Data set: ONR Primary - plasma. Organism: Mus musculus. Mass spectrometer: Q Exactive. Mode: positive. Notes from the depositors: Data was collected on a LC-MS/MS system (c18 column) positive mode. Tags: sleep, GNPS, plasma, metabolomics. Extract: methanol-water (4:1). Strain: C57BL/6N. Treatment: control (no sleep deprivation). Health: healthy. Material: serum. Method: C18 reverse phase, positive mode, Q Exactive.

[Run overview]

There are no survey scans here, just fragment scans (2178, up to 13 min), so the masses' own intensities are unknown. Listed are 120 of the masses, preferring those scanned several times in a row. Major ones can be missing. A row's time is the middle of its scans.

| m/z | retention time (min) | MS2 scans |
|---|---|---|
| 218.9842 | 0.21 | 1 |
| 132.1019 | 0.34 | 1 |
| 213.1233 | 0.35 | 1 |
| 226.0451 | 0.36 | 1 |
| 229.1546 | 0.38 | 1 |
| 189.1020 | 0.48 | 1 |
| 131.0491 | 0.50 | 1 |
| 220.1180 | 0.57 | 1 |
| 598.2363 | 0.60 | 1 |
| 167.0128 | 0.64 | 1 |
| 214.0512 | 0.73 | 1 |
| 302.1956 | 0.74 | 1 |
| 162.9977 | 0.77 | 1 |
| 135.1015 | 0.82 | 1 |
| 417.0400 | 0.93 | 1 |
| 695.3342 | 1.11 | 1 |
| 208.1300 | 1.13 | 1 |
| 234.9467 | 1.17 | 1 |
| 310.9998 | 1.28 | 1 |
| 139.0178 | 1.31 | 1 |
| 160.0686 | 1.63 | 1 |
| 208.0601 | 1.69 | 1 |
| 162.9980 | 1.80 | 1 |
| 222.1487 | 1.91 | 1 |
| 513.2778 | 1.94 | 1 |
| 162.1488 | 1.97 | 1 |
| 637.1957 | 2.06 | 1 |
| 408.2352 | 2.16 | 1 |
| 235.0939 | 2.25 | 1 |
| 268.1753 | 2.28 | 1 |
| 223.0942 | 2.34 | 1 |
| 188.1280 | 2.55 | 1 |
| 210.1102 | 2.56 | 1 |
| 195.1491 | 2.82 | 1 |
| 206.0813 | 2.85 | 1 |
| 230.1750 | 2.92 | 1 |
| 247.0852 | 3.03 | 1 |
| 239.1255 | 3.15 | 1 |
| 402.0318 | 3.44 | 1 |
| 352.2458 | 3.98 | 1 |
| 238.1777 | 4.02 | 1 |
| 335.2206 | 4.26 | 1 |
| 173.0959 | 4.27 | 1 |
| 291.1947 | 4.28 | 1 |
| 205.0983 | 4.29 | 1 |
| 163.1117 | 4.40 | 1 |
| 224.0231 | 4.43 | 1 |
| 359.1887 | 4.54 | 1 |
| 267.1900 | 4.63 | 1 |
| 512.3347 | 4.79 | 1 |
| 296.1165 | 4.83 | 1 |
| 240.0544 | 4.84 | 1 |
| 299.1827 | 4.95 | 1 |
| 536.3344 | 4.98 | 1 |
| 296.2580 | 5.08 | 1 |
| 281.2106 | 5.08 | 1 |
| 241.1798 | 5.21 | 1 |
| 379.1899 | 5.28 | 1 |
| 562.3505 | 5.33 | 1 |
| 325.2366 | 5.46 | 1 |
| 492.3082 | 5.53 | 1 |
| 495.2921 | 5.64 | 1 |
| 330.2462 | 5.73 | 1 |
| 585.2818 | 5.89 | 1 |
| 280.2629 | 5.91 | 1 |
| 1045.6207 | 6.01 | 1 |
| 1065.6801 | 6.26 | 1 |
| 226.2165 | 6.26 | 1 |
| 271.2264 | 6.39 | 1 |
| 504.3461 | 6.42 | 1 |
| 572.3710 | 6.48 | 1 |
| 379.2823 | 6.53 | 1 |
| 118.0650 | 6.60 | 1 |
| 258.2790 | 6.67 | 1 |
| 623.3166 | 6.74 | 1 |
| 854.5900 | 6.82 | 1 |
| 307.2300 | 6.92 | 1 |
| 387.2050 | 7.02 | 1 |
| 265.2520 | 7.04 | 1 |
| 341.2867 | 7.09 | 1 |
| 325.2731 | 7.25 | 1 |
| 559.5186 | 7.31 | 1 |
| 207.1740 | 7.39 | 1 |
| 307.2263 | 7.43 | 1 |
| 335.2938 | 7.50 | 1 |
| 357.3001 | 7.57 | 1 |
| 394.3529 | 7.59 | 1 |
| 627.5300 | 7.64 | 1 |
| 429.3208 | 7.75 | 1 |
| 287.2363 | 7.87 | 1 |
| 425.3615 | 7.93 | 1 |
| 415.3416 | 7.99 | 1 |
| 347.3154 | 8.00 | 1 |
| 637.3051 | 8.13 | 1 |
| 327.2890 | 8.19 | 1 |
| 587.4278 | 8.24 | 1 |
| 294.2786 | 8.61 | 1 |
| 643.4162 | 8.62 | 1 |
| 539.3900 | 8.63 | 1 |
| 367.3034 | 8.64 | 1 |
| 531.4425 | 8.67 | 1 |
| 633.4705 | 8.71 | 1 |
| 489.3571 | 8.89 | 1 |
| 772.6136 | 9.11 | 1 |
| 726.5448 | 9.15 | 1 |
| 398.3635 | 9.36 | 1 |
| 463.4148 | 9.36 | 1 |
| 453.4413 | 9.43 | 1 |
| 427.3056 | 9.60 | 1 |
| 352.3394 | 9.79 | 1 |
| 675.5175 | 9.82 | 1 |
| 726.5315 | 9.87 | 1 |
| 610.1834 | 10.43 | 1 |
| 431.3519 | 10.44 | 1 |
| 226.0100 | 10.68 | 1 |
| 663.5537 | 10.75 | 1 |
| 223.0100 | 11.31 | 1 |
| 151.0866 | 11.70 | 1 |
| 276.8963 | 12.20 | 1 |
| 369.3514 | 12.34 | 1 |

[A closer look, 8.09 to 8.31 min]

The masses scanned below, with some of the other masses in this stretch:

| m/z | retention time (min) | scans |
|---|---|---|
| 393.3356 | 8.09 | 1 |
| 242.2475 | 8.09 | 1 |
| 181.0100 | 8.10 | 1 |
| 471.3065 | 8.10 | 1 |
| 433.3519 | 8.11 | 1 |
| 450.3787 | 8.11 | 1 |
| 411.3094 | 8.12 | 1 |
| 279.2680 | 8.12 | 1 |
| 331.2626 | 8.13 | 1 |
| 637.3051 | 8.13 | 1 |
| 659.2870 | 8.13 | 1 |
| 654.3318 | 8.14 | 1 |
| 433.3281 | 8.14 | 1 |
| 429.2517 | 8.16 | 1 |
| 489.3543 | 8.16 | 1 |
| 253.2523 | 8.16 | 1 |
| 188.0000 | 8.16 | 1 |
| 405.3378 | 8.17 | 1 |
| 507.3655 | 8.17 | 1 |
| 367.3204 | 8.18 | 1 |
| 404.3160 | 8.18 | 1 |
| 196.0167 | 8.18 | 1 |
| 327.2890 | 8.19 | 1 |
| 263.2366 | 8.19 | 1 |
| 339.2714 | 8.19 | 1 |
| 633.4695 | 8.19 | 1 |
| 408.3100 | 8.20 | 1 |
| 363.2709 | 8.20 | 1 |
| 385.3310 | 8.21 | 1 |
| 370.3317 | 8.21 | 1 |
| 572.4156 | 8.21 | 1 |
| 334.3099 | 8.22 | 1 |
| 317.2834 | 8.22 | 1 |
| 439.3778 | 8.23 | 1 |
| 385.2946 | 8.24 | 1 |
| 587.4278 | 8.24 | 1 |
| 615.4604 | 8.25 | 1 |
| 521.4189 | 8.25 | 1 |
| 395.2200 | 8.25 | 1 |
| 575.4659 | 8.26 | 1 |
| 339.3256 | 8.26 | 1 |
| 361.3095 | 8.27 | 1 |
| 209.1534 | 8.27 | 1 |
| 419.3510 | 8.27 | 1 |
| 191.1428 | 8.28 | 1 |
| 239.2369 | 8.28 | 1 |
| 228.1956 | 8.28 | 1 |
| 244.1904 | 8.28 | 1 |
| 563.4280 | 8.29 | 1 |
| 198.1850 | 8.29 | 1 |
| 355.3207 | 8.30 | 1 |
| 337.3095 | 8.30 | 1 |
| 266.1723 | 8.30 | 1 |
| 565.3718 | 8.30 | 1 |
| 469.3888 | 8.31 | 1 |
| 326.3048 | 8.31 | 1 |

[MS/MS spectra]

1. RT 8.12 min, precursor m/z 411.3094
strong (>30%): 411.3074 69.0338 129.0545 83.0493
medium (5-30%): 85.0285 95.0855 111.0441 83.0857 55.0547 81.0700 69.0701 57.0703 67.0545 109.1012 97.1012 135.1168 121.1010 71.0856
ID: Ranked ion formulas (unconfirmed): C24H43O5+ 0.90. If right, neutral C24H42O5, [M+H]+. Assuming C24H43O5+: assigned ions: 135.1168 C10H15+, 129.0545 C6H9O3+, 121.1010 C9H13+, 111.0441 C6H7O2+, 109.1012 C8H13+, 97.1012 C7H13+, 95.0855 C7H11+, 85.0285 C4H5O2+, 83.0857 C6H11+, 83.0493 C5H7O+, 81.0700 C6H9+, 71.0856 C5H11+, 69.0701 C5H9+, 69.0338 C4H5O+, 67.0545 C5H7+, 57.0703 C4H9+, 55.0547 C4H7+.

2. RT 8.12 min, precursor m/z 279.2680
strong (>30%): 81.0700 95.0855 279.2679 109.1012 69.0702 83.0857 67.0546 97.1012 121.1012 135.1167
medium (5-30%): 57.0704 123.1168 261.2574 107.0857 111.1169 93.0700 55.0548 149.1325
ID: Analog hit: FA 16:1 | [M+H-H2O]+ | delta +42.0470 | +C3H6. 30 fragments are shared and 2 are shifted. That gives C19H35O+. Likely change: C3H6 more (longer chain).
Peak formulas, by exact mass: 279.2679: C19H35O+ precursor; 261.2574: C19H33+ loss of H2O; 149.1325: C11H17+; 135.1167: C10H15+; 123.1168: C9H15+; 121.1012: C9H13+; 111.1169: C8H15+; 109.1012: C8H13+; 107.0857: C8H11+; 97.1012: C7H13+; 95.0855: C7H11+; 93.0700: C7H9+; 83.0857: C6H11+; 81.0700: C6H9+; 69.0702: C5H9+; 67.0546: C5H7+; 57.0704: C4H9+; 55.0548: C4H7+

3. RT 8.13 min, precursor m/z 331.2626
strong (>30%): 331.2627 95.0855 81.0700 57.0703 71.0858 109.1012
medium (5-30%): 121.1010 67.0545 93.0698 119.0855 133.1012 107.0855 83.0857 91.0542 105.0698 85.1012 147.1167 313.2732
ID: The ion is C22H35O2+.
Peak formulas, by exact mass: 331.2627: C22H35O2+ precursor; 147.1167: C11H15+; 133.1012: C10H13+; 121.1010: C9H13+; 119.0855: C9H11+; 109.1012: C8H13+; 107.0855: C8H11+; 105.0698: C8H9+; 95.0855: C7H11+; 93.0698: C7H9+; 91.0542: C7H7+; 85.1012: C6H13+; 83.0857: C6H11+; 81.0700: C6H9+; 71.0858: C5H11+; 67.0545: C5H7+; 57.0703: C4H9+

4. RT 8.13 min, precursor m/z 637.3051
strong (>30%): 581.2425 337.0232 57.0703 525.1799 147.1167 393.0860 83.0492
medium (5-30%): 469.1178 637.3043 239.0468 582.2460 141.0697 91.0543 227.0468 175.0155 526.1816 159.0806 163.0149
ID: Best ion formula, uncertain: C33H51O8P2+.
Peak formulas, by exact mass: 637.3043: C33H51O8P2+ precursor; 581.2425: C29H43O8P2+ loss of C4H8; 525.1799: C25H35O8P2+; 469.1178: C21H27O8P2+; 393.0860: C15H23O8P2+; 337.0232: C11H15O8P2+; 239.0468: C11H12O4P+; 227.0468: C10H12O4P+; 175.0155: C6H8O4P+; 163.0149: C5H8O4P+; 159.0806: C11H11O+; 147.1167: C11H15+; 141.0697: C11H9+; 91.0543: C7H7+; 83.0492: C5H7O+; 57.0703: C4H9+
Ranked candidates for C33H50O8P2 [M+H]+: CC(C)(C)c1ccc(OP2(=O)OCC3(CO2)COP(=O)(Oc2ccc(C(C)(C)C)cc2C(C)(C)C)OC3)c(C(C)(C)C)c1 0.49; none of these 0.51

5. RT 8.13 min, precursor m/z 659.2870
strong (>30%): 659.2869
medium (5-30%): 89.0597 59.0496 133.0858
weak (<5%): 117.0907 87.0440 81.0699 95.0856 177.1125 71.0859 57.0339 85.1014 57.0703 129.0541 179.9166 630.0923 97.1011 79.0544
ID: Tentatively CC(C)(C)c1ccc(OP2(=O)OCC3(CO2)COP(=O)(Oc2ccc(C(C)(C)C)cc2C(C)(C)C)OC3)c(C(C)(C)C)c1 (C33H50O8P2, [M+Na]+). Another ion of the same compound would help confirm this.
Peak formulas, by exact mass: 659.2869: C33H50NaO8P2+ precursor; 129.0541: C6H9O3+; 117.0907: C6H13O2+; 97.1011: C7H13+; 95.0856: C7H11+; 87.0440: C4H7O2+; 85.1014: C6H13+; 81.0699: C6H9+; 79.0544: C6H7+; 71.0859: C5H11+; 59.0496: C3H7O+; 57.0703: C4H9+; 57.0339: C3H5O+

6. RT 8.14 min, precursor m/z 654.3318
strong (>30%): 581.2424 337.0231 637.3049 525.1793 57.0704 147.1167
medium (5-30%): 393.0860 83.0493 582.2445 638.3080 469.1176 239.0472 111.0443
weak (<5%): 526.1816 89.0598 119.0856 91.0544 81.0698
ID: Comes out with scan 5, and the two masses fit one molecule, C33H50O8P2, as [M+Na]+ there and [M+NH4]+ here. Tentatively CC(C)(C)c1ccc(OP2(=O)OCC3(CO2)COP(=O)(Oc2ccc(C(C)(C)C)cc2C(C)(C)C)OC3)c(C(C)(C)C)c1 (C33H50O8P2, [M+NH4]+).
Peak formulas, by exact mass: 637.3049: C33H51O8P2+ loss of NH3; 581.2424: C29H43O8P2+ loss of C4H11N; 525.1793: C25H35O8P2+; 469.1176: C21H27O8P2+; 393.0860: C15H23O8P2+; 337.0231: C11H15O8P2+; 239.0472: C11H12O4P+; 147.1167: C11H15+; 119.0856: C9H11+; 111.0443: C6H7O2+; 83.0493: C5H7O+; 57.0704: C4H9+
Ranked candidates for C33H50O8P2 [M+NH4]+: CC(C)(C)c1ccc(OP2(=O)OCC3(CO2)COP(=O)(Oc2ccc(C(C)(C)C)cc2C(C)(C)C)OC3)c(C(C)(C)C)c1 0.63; none of these 0.37

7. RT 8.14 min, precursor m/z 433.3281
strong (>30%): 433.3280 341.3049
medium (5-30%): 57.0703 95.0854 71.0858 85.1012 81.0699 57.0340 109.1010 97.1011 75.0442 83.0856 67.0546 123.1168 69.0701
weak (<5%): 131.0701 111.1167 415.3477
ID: Ranked ion formulas (unconfirmed): C22H45N2O6+ 0.15; C25H46NaO4+ 0.09. By mass alone: 131.0701 C6H11O3+, 123.1168 C9H15+, 111.1167 C8H15+, 109.1010 C8H13+, 97.1011 C7H13+, 95.0854 C7H11+, 85.1012 C6H13+, 83.0856 C6H11+, 81.0699 C6H9+, 75.0442 C3H7O2+, 71.0858 C5H11+, 69.0701 C5H9+, 67.0546 C5H7+, 57.0703 C4H9+, 57.0340 C3H5O+.

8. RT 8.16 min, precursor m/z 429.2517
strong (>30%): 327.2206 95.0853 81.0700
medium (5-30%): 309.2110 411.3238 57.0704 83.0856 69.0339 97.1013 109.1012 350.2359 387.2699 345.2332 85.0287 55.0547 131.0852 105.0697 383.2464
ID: Ranked ion formulas (unconfirmed): C28H33N2O2+ 0.15. By mass alone: 131.0852 C10H11+, 109.1012 C8H13+, 105.0697 C8H9+, 97.1013 C7H13+, 95.0853 C7H11+, 85.0287 C4H5O2+, 83.0856 C6H11+, 81.0700 C6H9+, 69.0339 C4H5O+, 57.0704 C4H9+, 55.0547 C4H7+.

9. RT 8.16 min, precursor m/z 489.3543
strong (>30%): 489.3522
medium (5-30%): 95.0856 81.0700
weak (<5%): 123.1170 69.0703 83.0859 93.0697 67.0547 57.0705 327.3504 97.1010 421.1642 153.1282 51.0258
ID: Best ion formula, uncertain: C28H50NaO5+. Another ion of the same compound would help confirm this.
Peak formulas, by exact mass: 489.3522: C28H50NaO5+ precursor; 153.1282: C10H17O+; 123.1170: C9H15+; 97.1010: C7H13+; 95.0856: C7H11+; 93.0697: C7H9+; 83.0859: C6H11+; 81.0700: C6H9+; 69.0703: C5H9+; 67.0547: C5H7+; 57.0705: C4H9+

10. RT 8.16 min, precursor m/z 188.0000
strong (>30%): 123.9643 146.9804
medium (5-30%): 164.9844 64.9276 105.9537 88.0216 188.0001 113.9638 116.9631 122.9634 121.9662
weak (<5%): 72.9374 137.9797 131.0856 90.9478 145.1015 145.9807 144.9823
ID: Reads as inorganic or metal-containing ion.

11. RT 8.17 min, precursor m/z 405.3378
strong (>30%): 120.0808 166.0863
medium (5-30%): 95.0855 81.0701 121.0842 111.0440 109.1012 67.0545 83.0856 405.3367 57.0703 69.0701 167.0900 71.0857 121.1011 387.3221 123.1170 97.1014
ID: By mass alone: 123.1170 C9H15+, 121.1011 C9H13+, 120.0808 C8H10N+, 111.0440 C6H7O2+, 109.1012 C8H13+, 97.1014 C7H13+, 95.0855 C7H11+, 83.0856 C6H11+, 81.0701 C6H9+, 71.0857 C5H11+, 69.0701 C5H9+, 67.0545 C5H7+, 57.0703 C4H9+. Commonly read as 120.0808 (phenylalanine immonium), though other structures fit.

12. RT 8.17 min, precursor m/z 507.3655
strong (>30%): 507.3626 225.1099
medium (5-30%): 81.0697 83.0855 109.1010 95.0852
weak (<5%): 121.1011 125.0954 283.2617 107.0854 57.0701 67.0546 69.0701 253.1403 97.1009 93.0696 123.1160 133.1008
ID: Ion C28H52NaO6+, likely [M+Na]+ of C28H52O6; structure open.
Peak formulas, by exact mass: 507.3626: C28H52NaO6+ precursor; 253.1403: C12H22NaO4+; 225.1099: C10H18NaO4+; 133.1008: C10H13+; 125.0954: C8H13O+; 123.1160: C9H15+; 121.1011: C9H13+; 109.1010: C8H13+; 107.0854: C8H11+; 97.1009: C7H13+; 95.0852: C7H11+; 93.0696: C7H9+; 83.0855: C6H11+; 81.0697: C6H9+; 69.0701: C5H9+; 67.0546: C5H7+; 57.0701: C4H9+

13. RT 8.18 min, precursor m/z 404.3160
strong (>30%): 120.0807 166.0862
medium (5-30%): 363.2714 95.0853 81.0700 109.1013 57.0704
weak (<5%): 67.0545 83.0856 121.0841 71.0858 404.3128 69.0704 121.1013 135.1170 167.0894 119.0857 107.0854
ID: Likely Phe-C16:0, CCCCCCCCCCCCCCCC(=O)NC(Cc1ccccc1)C(=O)O or a close isomer (C25H41NO3, [M+H]+).
Peak formulas, by exact mass: 404.3128: C25H42NO3+ precursor; 166.0862: C9H12NO2+; 120.0807: C8H10N+; 109.1013: C8H13+; 95.0853: C7H11+; 83.0856: C6H11+; 81.0700: C6H9+; 71.0858: C5H11+; 67.0545: C5H7+; 57.0704: C4H9+

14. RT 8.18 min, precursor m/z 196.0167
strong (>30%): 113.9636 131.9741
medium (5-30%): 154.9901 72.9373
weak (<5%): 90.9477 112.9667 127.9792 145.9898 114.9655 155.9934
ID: Reads as inorganic or metal-containing ion.

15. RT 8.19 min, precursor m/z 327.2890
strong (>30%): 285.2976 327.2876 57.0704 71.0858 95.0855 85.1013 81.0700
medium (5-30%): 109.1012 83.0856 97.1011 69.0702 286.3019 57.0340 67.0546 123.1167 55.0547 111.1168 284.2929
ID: The ion is C20H39O3+. Class: Glycerolipids. This scan alone may not settle the call.
Peak formulas, by exact mass: 327.2876: C20H39O3+ precursor; 123.1167: C9H15+; 111.1168: C8H15+; 109.1012: C8H13+; 97.1011: C7H13+; 95.0855: C7H11+; 85.1013: C6H13+; 83.0856: C6H11+; 81.0700: C6H9+; 71.0858: C5H11+; 69.0702: C5H9+; 67.0546: C5H7+; 57.0704: C4H9+; 57.0340: C3H5O+; 55.0547: C4H7+

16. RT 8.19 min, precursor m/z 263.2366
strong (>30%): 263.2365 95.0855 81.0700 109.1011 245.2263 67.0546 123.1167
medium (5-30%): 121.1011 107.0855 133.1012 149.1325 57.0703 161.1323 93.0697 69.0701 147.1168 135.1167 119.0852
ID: The ion is C18H31O+.
Peak formulas, by exact mass: 263.2365: C18H31O+ precursor; 245.2263: C18H29+ loss of H2O; 161.1323: C12H17+; 149.1325: C11H17+; 147.1168: C11H15+; 135.1167: C10H15+; 133.1012: C10H13+; 123.1167: C9H15+; 121.1011: C9H13+; 119.0852: C9H11+; 109.1011: C8H13+; 107.0855: C8H11+; 95.0855: C7H11+; 93.0697: C7H9+; 81.0700: C6H9+; 69.0701: C5H9+; 67.0546: C5H7+; 57.0703: C4H9+

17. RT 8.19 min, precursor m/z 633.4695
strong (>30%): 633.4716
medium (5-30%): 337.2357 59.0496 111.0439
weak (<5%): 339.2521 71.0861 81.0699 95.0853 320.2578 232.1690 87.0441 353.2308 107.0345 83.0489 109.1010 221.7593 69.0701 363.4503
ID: By mass alone: 111.0439 C6H7O2+, 109.1010 C8H13+, 95.0853 C7H11+, 87.0441 C4H7O2+, 81.0699 C6H9+, 71.0861 C5H11+, 69.0701 C5H9+, 59.0496 C3H7O+.

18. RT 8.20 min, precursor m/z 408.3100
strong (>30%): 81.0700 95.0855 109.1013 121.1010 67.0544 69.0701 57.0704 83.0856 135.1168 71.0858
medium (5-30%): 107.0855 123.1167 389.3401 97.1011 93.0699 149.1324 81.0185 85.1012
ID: Best ion formula, uncertain: C24H42NO4+. This spectrum alone may not be enough to confirm it.
Peak formulas, by exact mass: 149.1324: C11H17+; 135.1168: C10H15+; 123.1167: C9H15+; 121.1010: C9H13+; 109.1013: C8H13+; 107.0855: C8H11+; 97.1011: C7H13+; 95.0855: C7H11+; 93.0699: C7H9+; 85.1012: C6H13+; 83.0856: C6H11+; 81.0700: C6H9+; 71.0858: C5H11+; 69.0701: C5H9+; 67.0544: C5H7+; 57.0704: C4H9+
Ranked candidates for C24H38O4 [M+NH4]+: 3a,7k-chenodeoxy-cholic-acid, CC(CCC(=O)O)C1CCC2C3C(=O)CC4CC(O)CCC4(C)C3CCC12C 0.23; Apocholic acid, CC(CCC(=O)O)C1CCC2=C3CCC4CC(O)CCC4(C)C3CC(O)C21C 0.12; CC(CCC(=O)O)C1CCC2C3CC(=O)C4CC(O)CCC4(C)C3CCC12C 0.07; none of these 0.58

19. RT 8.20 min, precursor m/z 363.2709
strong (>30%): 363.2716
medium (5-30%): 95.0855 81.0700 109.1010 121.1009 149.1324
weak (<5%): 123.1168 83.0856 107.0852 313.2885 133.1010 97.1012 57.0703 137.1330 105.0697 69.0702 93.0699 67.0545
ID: Ranked ion formulas (unconfirmed): C23H39OS+ 0.42. By mass alone: 149.1324 C11H17+, 137.1330 C10H17+, 133.1010 C10H13+, 123.1168 C9H15+, 121.1009 C9H13+, 109.1010 C8H13+, 107.0852 C8H11+, 105.0697 C8H9+, 97.1012 C7H13+, 95.0855 C7H11+, 93.0699 C7H9+, 83.0856 C6H11+, 81.0700 C6H9+, 69.0702 C5H9+, 67.0545 C5H7+, 57.0703 C4H9+.

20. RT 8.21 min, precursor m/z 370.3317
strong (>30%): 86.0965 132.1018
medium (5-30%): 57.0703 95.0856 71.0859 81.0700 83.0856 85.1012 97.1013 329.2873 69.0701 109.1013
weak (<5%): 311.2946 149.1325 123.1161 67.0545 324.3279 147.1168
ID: Ion C22H44NO3+, likely [M+H]+ of C22H43NO3; structure open.
Peak formulas, by exact mass: 132.1018: C6H14NO2+; 109.1013: C8H13+; 97.1013: C7H13+; 95.0856: C7H11+; 86.0965: C5H12N+; 85.1012: C6H13+; 83.0856: C6H11+; 81.0700: C6H9+; 71.0859: C5H11+; 69.0701: C5H9+; 57.0703: C4H9+

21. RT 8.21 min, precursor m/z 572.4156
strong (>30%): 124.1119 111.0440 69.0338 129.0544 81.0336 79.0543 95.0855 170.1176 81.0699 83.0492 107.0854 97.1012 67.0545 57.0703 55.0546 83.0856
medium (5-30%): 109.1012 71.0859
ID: Level 4: C31H57NO8 | [M+H]+.
Peak formulas, by exact mass: 170.1176: C9H16NO2+; 129.0544: C6H9O3+; 124.1119: C8H14N+; 111.0440: C6H7O2+; 109.1012: C8H13+; 107.0854: C8H11+; 97.1012: C7H13+; 95.0855: C7H11+; 83.0856: C6H11+; 83.0492: C5H7O+; 81.0699: C6H9+; 81.0336: C5H5O+; 79.0543: C6H7+; 71.0859: C5H11+; 69.0338: C4H5O+; 67.0545: C5H7+; 57.0703: C4H9+; 55.0546: C4H7+

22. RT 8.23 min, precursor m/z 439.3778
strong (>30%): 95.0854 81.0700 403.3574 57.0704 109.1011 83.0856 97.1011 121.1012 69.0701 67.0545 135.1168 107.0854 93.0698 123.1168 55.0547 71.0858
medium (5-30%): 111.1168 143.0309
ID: Level 3: related to MG 24:1, with -H2 (-2.0157 Da). 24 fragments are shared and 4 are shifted. Formula C27H50O4, [M+H]+. The formula is firmer than the structure.
Peak formulas, by exact mass: 135.1168: C10H15+; 123.1168: C9H15+; 121.1012: C9H13+; 111.1168: C8H15+; 109.1011: C8H13+; 107.0854: C8H11+; 97.1011: C7H13+; 95.0854: C7H11+; 93.0698: C7H9+; 83.0856: C6H11+; 81.0700: C6H9+; 71.0858: C5H11+; 69.0701: C5H9+; 67.0545: C5H7+; 57.0704: C4H9+; 55.0547: C4H7+

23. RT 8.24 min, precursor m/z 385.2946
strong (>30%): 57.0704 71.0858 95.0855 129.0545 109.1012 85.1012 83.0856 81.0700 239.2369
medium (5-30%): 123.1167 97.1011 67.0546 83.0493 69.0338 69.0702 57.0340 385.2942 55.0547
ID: The ion is C22H41O5+.
Peak formulas, by exact mass: 385.2942: C22H41O5+ precursor; 239.2369: C16H31O+; 129.0545: C6H9O3+; 123.1167: C9H15+; 109.1012: C8H13+; 97.1011: C7H13+; 95.0855: C7H11+; 85.1012: C6H13+; 83.0856: C6H11+; 83.0493: C5H7O+; 81.0700: C6H9+; 71.0858: C5H11+; 69.0702: C5H9+; 69.0338: C4H5O+; 67.0546: C5H7+; 57.0704: C4H9+; 57.0340: C3H5O+; 55.0547: C4H7+

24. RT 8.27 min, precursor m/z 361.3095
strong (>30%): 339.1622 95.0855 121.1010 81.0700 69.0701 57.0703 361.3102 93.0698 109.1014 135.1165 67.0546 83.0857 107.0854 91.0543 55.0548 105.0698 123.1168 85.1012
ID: The ion is C24H41O2+.
Peak formulas, by exact mass: 361.3102: C24H41O2+ precursor; 135.1165: C10H15+; 123.1168: C9H15+; 121.1010: C9H13+; 109.1014: C8H13+; 107.0854: C8H11+; 105.0698: C8H9+; 95.0855: C7H11+; 93.0698: C7H9+; 91.0543: C7H7+; 85.1012: C6H13+; 83.0857: C6H11+; 81.0700: C6H9+; 69.0701: C5H9+; 67.0546: C5H7+; 57.0703: C4H9+; 55.0548: C4H7+

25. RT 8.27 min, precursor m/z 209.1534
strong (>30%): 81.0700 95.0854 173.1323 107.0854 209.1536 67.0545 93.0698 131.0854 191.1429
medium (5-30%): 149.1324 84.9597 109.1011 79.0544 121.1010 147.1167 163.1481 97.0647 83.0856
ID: The ion is C13H21O2+.
Peak formulas, by exact mass: 209.1536: C13H21O2+ precursor; 191.1429: C13H19O+ loss of H2O; 173.1323: C13H17+ loss of 2 H2O; 163.1481: C12H19+ loss of CH2O2; 149.1324: C11H17+ loss of C2H4O2; 147.1167: C11H15+ loss of C2H6O2; 131.0854: C10H11+; 121.1010: C9H13+ loss of C4H8O2; 109.1011: C8H13+; 107.0854: C8H11+; 97.0647: C6H9O+; 95.0854: C7H11+; 93.0698: C7H9+; 83.0856: C6H11+; 81.0700: C6H9+; 79.0544: C6H7+; 67.0545: C5H7+

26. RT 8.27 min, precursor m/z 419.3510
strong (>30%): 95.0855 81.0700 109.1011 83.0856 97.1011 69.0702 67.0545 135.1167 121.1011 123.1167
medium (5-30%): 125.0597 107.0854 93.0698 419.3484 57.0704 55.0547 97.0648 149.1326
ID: The ion is C27H47O3+.
Peak formulas, by exact mass: 419.3484: C27H47O3+ precursor; 149.1326: C11H17+; 135.1167: C10H15+; 125.0597: C7H9O2+; 123.1167: C9H15+; 121.1011: C9H13+; 109.1011: C8H13+; 107.0854: C8H11+; 97.1011: C7H13+; 97.0648: C6H9O+; 95.0855: C7H11+; 93.0698: C7H9+; 83.0856: C6H11+; 81.0700: C6H9+; 69.0702: C5H9+; 67.0545: C5H7+; 57.0704: C4H9+; 55.0547: C4H7+

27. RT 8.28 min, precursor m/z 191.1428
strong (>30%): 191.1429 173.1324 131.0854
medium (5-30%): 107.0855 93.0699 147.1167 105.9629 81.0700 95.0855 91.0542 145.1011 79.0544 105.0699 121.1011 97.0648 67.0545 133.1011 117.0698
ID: The ion is C13H19O+.
Peak formulas, by exact mass: 191.1429: C13H19O+ precursor; 173.1324: C13H17+ loss of H2O; 147.1167: C11H15+ loss of C2H4O; 145.1011: C11H13+ loss of C2H6O; 133.1011: C10H13+ loss of C3H6O; 131.0854: C10H11+ loss of C3H8O; 121.1011: C9H13+ loss of C4H6O; 117.0698: C9H9+ loss of C4H10O; 107.0855: C8H11+ loss of C5H8O; 105.0699: C8H9+ loss of C5H10O; 97.0648: C6H9O+ loss of C7H10; 95.0855: C7H11+ loss of C6H8O; 93.0699: C7H9+ loss of C6H10O; 91.0542: C7H7+; 81.0700: C6H9+; 79.0544: C6H7+; 67.0545: C5H7+

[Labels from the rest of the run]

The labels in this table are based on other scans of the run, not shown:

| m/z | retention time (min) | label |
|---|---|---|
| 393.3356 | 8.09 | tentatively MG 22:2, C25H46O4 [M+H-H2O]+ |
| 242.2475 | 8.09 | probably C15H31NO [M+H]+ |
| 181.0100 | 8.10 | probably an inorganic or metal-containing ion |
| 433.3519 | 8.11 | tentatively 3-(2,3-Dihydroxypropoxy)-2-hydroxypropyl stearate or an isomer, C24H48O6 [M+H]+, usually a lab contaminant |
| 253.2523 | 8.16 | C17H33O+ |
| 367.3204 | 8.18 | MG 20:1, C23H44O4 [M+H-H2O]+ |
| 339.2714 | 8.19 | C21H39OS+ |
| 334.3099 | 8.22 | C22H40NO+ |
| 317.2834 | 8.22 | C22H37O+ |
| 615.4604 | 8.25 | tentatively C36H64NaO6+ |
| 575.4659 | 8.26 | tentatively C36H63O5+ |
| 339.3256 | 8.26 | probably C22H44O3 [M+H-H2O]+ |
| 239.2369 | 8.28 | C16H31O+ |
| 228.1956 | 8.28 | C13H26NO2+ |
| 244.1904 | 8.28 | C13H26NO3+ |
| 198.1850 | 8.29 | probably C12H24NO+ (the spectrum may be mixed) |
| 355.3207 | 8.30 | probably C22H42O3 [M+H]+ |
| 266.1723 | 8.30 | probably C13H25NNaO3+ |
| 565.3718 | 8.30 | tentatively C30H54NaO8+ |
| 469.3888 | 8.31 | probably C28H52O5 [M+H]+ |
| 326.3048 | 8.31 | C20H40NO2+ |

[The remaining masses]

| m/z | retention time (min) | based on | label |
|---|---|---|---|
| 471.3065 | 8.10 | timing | probably [M+K]+ of the molecule that gives 433.3519 (C24H48O6), usually a lab contaminant |
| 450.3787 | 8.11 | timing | probably [M+NH4]+ of the molecule that gives 433.3519 (C24H48O6), usually a lab contaminant |
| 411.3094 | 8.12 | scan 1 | unknown |
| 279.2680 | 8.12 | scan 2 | C19H35O+ |
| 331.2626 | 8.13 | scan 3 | C22H35O2+ |
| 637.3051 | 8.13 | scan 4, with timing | probably [M+H]+ of the molecule that gives 654.3318 (C33H50O8P2), usually a lab contaminant |
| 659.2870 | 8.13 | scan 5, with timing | probably [M+Na]+ of the molecule that gives 654.3318 (C33H50O8P2), usually a lab contaminant |
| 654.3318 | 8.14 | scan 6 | tentatively CC(C)(C)c1ccc(OP2(=O)OCC3(CO2)COP(=O)(Oc2ccc(C(C)(C)C)cc2C(C)(C)C)OC3)c(C(C)(C)C)c1, C33H50O8P2 [M+NH4]+, usually a lab contaminant |
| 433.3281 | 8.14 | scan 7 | unknown |
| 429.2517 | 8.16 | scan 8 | unknown |
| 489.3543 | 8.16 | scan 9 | tentatively C28H50NaO5+ |
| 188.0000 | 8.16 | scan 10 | probably an inorganic or metal-containing ion |
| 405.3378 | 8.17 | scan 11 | unknown |
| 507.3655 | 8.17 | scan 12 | probably C28H52O6 [M+Na]+ |
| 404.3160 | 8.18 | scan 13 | likely Phe-C16:0 or an isomer, C25H41NO3 [M+H]+ |
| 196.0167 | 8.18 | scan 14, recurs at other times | probably an inorganic or metal-containing ion (perhaps background, or a peak's tail) |
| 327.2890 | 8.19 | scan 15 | probably C20H39O3+ |
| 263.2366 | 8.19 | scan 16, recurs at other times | C18H31O+ (perhaps background, or a peak's tail) |
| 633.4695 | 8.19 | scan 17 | unknown |
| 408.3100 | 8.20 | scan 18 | tentatively C24H42NO4+ |
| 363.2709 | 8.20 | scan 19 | unknown |
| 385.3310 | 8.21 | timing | probably [M+H]+ of the molecule that gives 367.3204 (MG 20:1) |
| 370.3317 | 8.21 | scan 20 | probably C22H43NO3 [M+H]+ |
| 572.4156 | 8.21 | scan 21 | probably C31H57NO8 [M+H]+ |
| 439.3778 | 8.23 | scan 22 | probably C27H50O4 [M+H]+ |
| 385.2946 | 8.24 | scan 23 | C22H41O5+ |
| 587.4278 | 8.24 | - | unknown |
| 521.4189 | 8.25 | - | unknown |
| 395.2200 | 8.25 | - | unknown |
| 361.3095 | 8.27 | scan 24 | C24H41O2+ |
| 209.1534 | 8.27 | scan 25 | C13H21O2+ |
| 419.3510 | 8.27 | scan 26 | C27H47O3+ |
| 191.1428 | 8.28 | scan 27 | C13H19O+ |
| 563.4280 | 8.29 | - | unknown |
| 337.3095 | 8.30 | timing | probably [M+H-H2O]+ of the molecule that gives 355.3207 (C22H42O3) |

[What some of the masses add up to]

- At 8.11 min, 3 masses probably come from one molecule, tentatively 3-(2,3-Dihydroxypropoxy)-2-hydroxypropyl stearate or an isomer (C24H48O6), usually a lab contaminant: 433.3519 [M+H]+, 450.3787 [M+NH4]+ and 471.3065 [M+K]+.
- At 8.14 min, 3 masses probably come from one molecule, tentatively CC(C)(C)c1ccc(OP2(=O)OCC3(CO2)COP(=O)(Oc2ccc(C(C)(C)C)cc2C(C)(C)C)OC3)c(C(C)(C)C)c1 (C33H50O8P2), usually a lab contaminant: 654.3318 [M+NH4]+, 637.3051 [M+H]+ and 659.2870 [M+Na]+.
- At 8.18 min, 2 masses probably come from one molecule, MG 20:1 (C23H44O4): 367.3204 [M+H-H2O]+ and 385.3310 [M+H]+.
- At 8.30 min, 2 masses probably come from one molecule, C22H42O3: 355.3207 [M+H]+ and 337.3095 [M+H-H2O]+.